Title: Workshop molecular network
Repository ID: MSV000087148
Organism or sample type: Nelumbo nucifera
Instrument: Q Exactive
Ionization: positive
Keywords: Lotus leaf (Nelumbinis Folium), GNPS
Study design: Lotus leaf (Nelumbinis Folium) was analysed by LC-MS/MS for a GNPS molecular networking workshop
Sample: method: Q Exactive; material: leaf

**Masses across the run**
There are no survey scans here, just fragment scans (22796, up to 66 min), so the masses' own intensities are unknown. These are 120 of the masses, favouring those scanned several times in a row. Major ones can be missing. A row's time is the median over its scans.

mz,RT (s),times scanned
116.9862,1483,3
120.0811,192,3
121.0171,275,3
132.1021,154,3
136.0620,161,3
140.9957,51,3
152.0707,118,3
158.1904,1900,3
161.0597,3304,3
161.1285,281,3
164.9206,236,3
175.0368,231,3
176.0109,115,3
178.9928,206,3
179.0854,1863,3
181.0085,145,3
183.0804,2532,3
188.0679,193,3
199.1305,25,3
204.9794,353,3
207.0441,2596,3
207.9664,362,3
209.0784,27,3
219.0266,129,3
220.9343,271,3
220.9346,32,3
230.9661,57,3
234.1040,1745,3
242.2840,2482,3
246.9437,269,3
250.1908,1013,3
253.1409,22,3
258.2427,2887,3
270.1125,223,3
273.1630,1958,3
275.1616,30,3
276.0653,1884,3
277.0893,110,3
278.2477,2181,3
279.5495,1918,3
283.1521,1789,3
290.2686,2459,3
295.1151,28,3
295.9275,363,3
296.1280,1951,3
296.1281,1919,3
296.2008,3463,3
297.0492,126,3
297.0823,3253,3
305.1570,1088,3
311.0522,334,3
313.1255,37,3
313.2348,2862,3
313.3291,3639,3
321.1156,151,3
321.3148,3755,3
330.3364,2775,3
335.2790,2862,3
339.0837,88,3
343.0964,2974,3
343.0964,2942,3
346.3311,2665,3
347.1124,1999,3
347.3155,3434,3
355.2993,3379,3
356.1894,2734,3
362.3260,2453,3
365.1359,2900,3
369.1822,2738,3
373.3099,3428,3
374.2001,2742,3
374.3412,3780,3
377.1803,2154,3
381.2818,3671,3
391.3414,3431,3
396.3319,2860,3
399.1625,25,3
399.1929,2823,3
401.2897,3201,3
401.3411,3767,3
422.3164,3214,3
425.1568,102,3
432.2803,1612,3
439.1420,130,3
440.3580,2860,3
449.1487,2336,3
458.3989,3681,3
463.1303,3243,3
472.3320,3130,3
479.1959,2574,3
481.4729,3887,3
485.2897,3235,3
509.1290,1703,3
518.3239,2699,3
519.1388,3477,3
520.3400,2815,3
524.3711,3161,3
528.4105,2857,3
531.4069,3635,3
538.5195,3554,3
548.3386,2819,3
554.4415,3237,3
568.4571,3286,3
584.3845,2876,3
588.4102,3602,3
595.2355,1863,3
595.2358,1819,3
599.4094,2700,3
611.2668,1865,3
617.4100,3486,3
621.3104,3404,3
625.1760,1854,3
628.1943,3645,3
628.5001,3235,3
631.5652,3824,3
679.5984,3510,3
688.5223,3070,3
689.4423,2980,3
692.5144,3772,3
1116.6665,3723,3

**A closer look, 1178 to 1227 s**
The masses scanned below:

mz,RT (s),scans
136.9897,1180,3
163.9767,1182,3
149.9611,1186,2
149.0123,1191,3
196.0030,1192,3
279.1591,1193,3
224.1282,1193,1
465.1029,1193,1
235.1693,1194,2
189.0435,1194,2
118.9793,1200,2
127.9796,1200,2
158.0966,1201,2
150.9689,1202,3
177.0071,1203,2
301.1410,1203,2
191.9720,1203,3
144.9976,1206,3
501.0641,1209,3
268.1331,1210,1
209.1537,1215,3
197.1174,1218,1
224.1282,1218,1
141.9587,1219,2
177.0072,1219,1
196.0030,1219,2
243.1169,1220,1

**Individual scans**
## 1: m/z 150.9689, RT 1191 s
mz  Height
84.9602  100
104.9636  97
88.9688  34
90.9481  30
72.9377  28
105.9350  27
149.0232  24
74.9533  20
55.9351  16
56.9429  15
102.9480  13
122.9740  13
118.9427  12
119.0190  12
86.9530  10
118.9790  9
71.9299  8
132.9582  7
Likely inorganic or metal-containing ion. Confidence 0.80.

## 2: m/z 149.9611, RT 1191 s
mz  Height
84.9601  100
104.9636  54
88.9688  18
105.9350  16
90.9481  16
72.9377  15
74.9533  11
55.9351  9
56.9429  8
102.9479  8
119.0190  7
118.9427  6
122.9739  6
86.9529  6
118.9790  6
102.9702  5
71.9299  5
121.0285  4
Likely inorganic or metal-containing ion. Confidence 0.80.

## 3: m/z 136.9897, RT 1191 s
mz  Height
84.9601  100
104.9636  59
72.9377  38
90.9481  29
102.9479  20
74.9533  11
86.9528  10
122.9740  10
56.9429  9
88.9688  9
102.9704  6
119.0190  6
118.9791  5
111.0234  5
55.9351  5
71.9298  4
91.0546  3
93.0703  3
Likely inorganic or metal-containing ion. Confidence 0.80.

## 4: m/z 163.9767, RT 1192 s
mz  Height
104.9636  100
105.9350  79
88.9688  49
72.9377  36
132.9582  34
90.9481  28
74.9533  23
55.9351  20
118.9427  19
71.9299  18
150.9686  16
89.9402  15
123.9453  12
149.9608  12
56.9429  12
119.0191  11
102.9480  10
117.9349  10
Likely inorganic or metal-containing ion. Confidence 0.80.

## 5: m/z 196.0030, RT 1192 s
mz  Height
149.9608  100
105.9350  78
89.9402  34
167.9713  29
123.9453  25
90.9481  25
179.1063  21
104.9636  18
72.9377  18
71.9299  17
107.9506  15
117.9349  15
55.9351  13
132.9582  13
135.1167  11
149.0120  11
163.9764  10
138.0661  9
Likely inorganic or metal-containing ion. Confidence 0.80.

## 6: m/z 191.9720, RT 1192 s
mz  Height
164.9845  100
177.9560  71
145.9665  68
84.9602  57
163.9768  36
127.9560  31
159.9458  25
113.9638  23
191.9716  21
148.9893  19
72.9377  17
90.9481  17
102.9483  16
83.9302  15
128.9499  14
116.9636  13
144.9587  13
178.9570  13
Likely inorganic or metal-containing ion. Confidence 0.80.

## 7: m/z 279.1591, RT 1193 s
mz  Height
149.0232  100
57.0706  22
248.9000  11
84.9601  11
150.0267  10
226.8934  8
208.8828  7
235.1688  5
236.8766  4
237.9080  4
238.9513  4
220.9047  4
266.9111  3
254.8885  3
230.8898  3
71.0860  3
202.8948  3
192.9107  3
Likely formula C16H22O4 ([M+H]+, ion C16H23O4+). Confidence 0.89.
Peak assignments: 235.1688: C15H23O2+ (CO2 lost); 149.0232: C8H5O3+; 57.0706: C4H9+
Possible structures for C16H22O4 [M+H]+ (probability): Octyl hydrogen phthalate, CCCCCCCCOC(=O)c1ccccc1C(=O)O 0.10; Diisobutyl phthalate, CC(C)COC(=O)c1ccccc1C(=O)OCC(C)C 0.06; Dibutyl phthalate, CCCCOC(=O)c1ccccc1C(=O)OCCCC 0.04; other 0.80

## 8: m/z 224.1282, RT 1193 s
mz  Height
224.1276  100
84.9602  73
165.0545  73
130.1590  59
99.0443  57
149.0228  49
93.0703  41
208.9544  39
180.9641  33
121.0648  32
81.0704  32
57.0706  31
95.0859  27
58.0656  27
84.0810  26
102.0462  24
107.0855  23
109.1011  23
Tentative composition C12H18NO3+. Confidence 0.78.
Peak assignments: 224.1276: C12H18NO3+ (precursor); 165.0545: C9H9O3+ (C3H9N lost); 121.0648: C8H9O+; 109.1011: C8H13+; 107.0855: C8H11+; 102.0462: C8H6+•; 99.0443: C5H7O2+; 95.0859: C7H11+; 93.0703: C7H9+; 84.0810: C5H10N+; 81.0704: C6H9+; 58.0656: C3H8N+; 57.0706: C4H9+

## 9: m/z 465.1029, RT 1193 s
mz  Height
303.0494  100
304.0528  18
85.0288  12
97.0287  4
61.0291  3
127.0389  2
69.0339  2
Composition C21H21O12+; not identified further. Confidence 1.00.
Peak assignments: 303.0494: C15H11O7+; 85.0288: C4H5O2+

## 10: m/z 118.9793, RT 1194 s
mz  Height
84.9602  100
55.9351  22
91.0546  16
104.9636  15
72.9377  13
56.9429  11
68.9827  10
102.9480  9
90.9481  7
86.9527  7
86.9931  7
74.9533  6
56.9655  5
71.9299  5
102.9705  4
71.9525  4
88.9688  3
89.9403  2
Likely inorganic or metal-containing ion. Confidence 0.80.

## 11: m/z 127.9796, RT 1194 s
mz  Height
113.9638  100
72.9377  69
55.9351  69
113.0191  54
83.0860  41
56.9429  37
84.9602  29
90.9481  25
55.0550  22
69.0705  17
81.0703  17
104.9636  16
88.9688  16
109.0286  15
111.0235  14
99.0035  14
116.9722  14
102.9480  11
Probably not a sample metabolite as such: iron adduct ion, FeC3H6NO+. Confidence 0.97.

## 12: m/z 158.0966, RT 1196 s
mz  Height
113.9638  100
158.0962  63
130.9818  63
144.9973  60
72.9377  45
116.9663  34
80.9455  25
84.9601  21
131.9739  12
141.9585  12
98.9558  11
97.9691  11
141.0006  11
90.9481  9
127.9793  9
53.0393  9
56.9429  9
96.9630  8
Likely inorganic or metal-containing ion. Confidence 0.80.

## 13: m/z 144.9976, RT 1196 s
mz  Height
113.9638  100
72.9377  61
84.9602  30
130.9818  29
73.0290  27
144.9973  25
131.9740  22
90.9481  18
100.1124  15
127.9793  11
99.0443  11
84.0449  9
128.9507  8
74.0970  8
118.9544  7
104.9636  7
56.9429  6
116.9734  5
Likely inorganic or metal-containing ion. Confidence 0.80.

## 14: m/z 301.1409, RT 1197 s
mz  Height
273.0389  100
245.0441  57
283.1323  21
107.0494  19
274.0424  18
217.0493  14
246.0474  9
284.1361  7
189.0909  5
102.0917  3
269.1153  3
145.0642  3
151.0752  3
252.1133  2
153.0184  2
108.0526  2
Composition C16H22NaO4+; not identified further. Another ion of the same compound would help confirm this.

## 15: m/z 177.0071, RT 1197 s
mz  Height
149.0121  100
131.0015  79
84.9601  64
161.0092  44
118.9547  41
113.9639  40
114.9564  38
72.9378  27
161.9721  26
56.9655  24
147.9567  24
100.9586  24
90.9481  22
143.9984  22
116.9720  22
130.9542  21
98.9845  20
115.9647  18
Likely inorganic or metal-containing ion. Confidence 0.65.

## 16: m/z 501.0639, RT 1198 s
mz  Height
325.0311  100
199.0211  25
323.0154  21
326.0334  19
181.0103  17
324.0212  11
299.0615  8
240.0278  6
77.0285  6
Composition C21H18NaO13+; not identified further.

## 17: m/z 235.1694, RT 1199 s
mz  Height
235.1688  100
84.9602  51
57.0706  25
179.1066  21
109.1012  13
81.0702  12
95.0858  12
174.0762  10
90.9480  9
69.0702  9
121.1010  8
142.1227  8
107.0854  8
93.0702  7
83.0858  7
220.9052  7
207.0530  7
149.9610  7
Composition C15H23O2+; not identified further.

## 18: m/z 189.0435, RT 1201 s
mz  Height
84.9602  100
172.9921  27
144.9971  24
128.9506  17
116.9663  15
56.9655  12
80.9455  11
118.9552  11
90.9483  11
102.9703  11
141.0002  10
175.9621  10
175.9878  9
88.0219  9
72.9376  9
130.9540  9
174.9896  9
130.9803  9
Not annotated.

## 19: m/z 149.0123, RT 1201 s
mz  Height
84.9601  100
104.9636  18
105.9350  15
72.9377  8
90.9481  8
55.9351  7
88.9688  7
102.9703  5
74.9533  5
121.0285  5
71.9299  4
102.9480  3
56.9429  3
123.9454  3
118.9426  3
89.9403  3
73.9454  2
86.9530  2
Likely inorganic or metal-containing ion. Confidence 0.80.

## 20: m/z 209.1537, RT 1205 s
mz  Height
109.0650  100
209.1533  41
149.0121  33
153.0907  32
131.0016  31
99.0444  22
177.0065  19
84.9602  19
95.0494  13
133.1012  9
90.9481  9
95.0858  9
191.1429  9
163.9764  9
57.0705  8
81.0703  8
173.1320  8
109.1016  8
Likely formula C13H20O2 ([M+H]+, ion C13H21O2+). Confidence 0.83.
Peak assignments: 209.1533: C13H21O2+ (precursor); 191.1429: C13H19O+ (H2O lost); 173.1320: C13H17+ (2 H2O lost); 153.0907: C9H13O2+ (C4H8 lost); 133.1012: C10H13+ (C3H8O2 lost); 109.1016: C8H13+; 109.0650: C7H9O+; 99.0444: C5H7O2+; 95.0858: C7H11+; 95.0494: C6H7O+; 81.0703: C6H9+; 57.0705: C4H9+

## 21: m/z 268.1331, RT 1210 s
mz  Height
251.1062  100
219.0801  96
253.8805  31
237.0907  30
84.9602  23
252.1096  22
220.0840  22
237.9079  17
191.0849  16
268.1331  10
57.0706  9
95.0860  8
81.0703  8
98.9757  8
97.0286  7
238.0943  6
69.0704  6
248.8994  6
Composition C17H18NO2+; not identified further. Confidence 1.00.
Peak assignments: 268.1331: C17H18NO2+ (precursor); 251.1062: C17H15O2+ (NH3 lost); 237.0907: C16H13O2+ (CH5N lost); 219.0801: C16H11O+; 191.0849: C15H11+ (C2H7NO2 lost); 97.0286: C5H5O2+; 95.0860: C7H11+; 81.0703: C6H9+; 69.0704: C5H9+; 57.0706: C4H9+

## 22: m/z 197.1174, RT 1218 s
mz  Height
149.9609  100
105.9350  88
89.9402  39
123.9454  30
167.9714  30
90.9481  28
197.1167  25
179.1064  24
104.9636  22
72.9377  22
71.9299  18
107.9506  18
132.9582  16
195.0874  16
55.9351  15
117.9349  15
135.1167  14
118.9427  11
Tentative composition C11H17O3+. Much of the strong signal is not assigned to this ion.

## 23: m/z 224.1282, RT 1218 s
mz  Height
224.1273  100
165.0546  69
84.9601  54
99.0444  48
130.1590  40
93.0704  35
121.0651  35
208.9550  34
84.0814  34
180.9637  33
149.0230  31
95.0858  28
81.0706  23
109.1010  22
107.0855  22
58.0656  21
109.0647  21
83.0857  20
Tentative composition C12H18NO3+. Confidence 0.83.
Peak assignments: 224.1273: C12H18NO3+ (precursor); 165.0546: C9H9O3+ (C3H9N lost); 121.0651: C8H9O+; 109.1010: C8H13+; 109.0647: C7H9O+; 107.0855: C8H11+; 99.0444: C5H7O2+; 95.0858: C7H11+; 93.0704: C7H9+; 83.0857: C6H11+; 81.0706: C6H9+

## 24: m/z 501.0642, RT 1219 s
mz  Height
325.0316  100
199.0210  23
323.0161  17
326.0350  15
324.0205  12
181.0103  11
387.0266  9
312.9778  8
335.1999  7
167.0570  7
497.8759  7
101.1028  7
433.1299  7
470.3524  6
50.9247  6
Neutral losses: C6H8O6 to 325.0316. Small ions: 167.0570 C6H7N4O2+.

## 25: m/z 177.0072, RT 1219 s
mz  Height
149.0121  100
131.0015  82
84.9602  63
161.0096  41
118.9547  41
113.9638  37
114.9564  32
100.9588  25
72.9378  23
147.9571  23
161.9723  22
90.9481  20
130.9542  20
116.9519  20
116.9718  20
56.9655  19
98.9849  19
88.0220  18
Likely inorganic or metal-containing ion. Confidence 0.65.

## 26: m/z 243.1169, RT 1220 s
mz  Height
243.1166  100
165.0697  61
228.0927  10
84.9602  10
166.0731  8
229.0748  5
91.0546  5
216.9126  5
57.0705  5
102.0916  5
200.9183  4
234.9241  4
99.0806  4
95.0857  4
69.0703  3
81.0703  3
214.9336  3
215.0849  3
Tentatively Triphenylmethanol, OC(c1ccccc1)(c1ccccc1)c1ccccc1 (C19H16O, [M+H-H2O]+). Confidence 0.56.
Peak assignments: 243.1166: C19H15+ (precursor); 228.0927: C18H12+•; 215.0849: C17H11+ (C2H4 lost); 165.0697: C13H9+ (C6H6 lost); 91.0546: C7H7+
Possible structures (probability): Triphenylmethanol, OC(c1ccccc1)(c1ccccc1)c1ccccc1 as [M+H-H2O]+ 0.56; 9-phenyl-9H-fluorene, c1ccc(C2c3ccccc3-c3ccccc32)cc1 as [M+H]+ 0.03; other 0.41

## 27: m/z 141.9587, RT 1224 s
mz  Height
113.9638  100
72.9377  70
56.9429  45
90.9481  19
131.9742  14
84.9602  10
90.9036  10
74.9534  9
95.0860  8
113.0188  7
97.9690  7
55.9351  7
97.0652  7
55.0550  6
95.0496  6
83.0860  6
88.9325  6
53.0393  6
Likely inorganic or metal-containing ion. Confidence 0.80.

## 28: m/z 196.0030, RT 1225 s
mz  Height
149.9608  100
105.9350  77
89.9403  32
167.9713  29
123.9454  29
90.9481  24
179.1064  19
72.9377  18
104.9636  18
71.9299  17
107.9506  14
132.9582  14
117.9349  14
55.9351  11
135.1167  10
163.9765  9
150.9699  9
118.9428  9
Likely inorganic or metal-containing ion. Confidence 0.80.

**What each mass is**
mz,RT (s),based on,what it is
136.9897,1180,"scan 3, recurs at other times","probably an inorganic or metal-containing ion (perhaps background, or a peak's tail)"
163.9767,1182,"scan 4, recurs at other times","probably an inorganic or metal-containing ion (perhaps background, or a peak's tail)"
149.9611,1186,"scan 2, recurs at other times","probably an inorganic or metal-containing ion (perhaps background, or a peak's tail)"
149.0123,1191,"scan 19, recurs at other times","probably an inorganic or metal-containing ion (perhaps background, or a peak's tail)"
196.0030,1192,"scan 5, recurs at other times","probably an inorganic or metal-containing ion (perhaps background, or a peak's tail)"
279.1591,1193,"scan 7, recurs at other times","probably C16H22O4 [M+H]+ (perhaps background, or a peak's tail)"
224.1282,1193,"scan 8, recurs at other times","tentatively C12H18NO3+ (perhaps background, or a peak's tail)"
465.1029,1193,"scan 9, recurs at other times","C21H21O12+ (perhaps background, or a peak's tail)"
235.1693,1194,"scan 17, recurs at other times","probably C15H23O2+ (perhaps background, or a peak's tail)"
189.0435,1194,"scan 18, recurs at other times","no label (perhaps background, or a peak's tail)"
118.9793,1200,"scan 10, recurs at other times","probably an inorganic or metal-containing ion (perhaps background, or a peak's tail)"
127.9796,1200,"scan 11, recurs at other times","probably an iron adduct ion (perhaps background, or a peak's tail)"
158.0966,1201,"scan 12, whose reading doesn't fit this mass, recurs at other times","no label (perhaps background, or a peak's tail)"
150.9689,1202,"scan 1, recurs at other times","probably an inorganic or metal-containing ion (perhaps background, or a peak's tail)"
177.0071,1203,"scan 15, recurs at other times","probably an inorganic or metal-containing ion (perhaps background, or a peak's tail)"
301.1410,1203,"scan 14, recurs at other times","probably C16H22NaO4+ (perhaps background, or a peak's tail)"
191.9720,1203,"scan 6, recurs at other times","probably an inorganic or metal-containing ion (perhaps background, or a peak's tail)"
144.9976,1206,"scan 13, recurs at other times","probably an inorganic or metal-containing ion (perhaps background, or a peak's tail)"
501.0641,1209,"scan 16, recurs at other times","probably C21H18NaO13+ (perhaps background, or a peak's tail)"
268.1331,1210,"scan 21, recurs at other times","C17H18NO2+ (perhaps background, or a peak's tail)"
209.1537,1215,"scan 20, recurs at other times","probably C13H20O2 [M+H]+ (perhaps background, or a peak's tail)"
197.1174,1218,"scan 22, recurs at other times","tentatively C11H17O3+ (the spectrum may be mixed) (perhaps background, or a peak's tail)"
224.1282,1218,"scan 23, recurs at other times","tentatively C12H18NO3+ (perhaps background, or a peak's tail)"
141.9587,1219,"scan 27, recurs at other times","probably an inorganic or metal-containing ion (perhaps background, or a peak's tail)"
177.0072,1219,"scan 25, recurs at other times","probably an inorganic or metal-containing ion (perhaps background, or a peak's tail)"
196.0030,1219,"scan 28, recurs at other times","probably an inorganic or metal-containing ion (perhaps background, or a peak's tail)"
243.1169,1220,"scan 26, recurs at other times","tentatively Triphenylmethanol, C19H16O [M+H-H2O]+ (perhaps background, or a peak's tail)"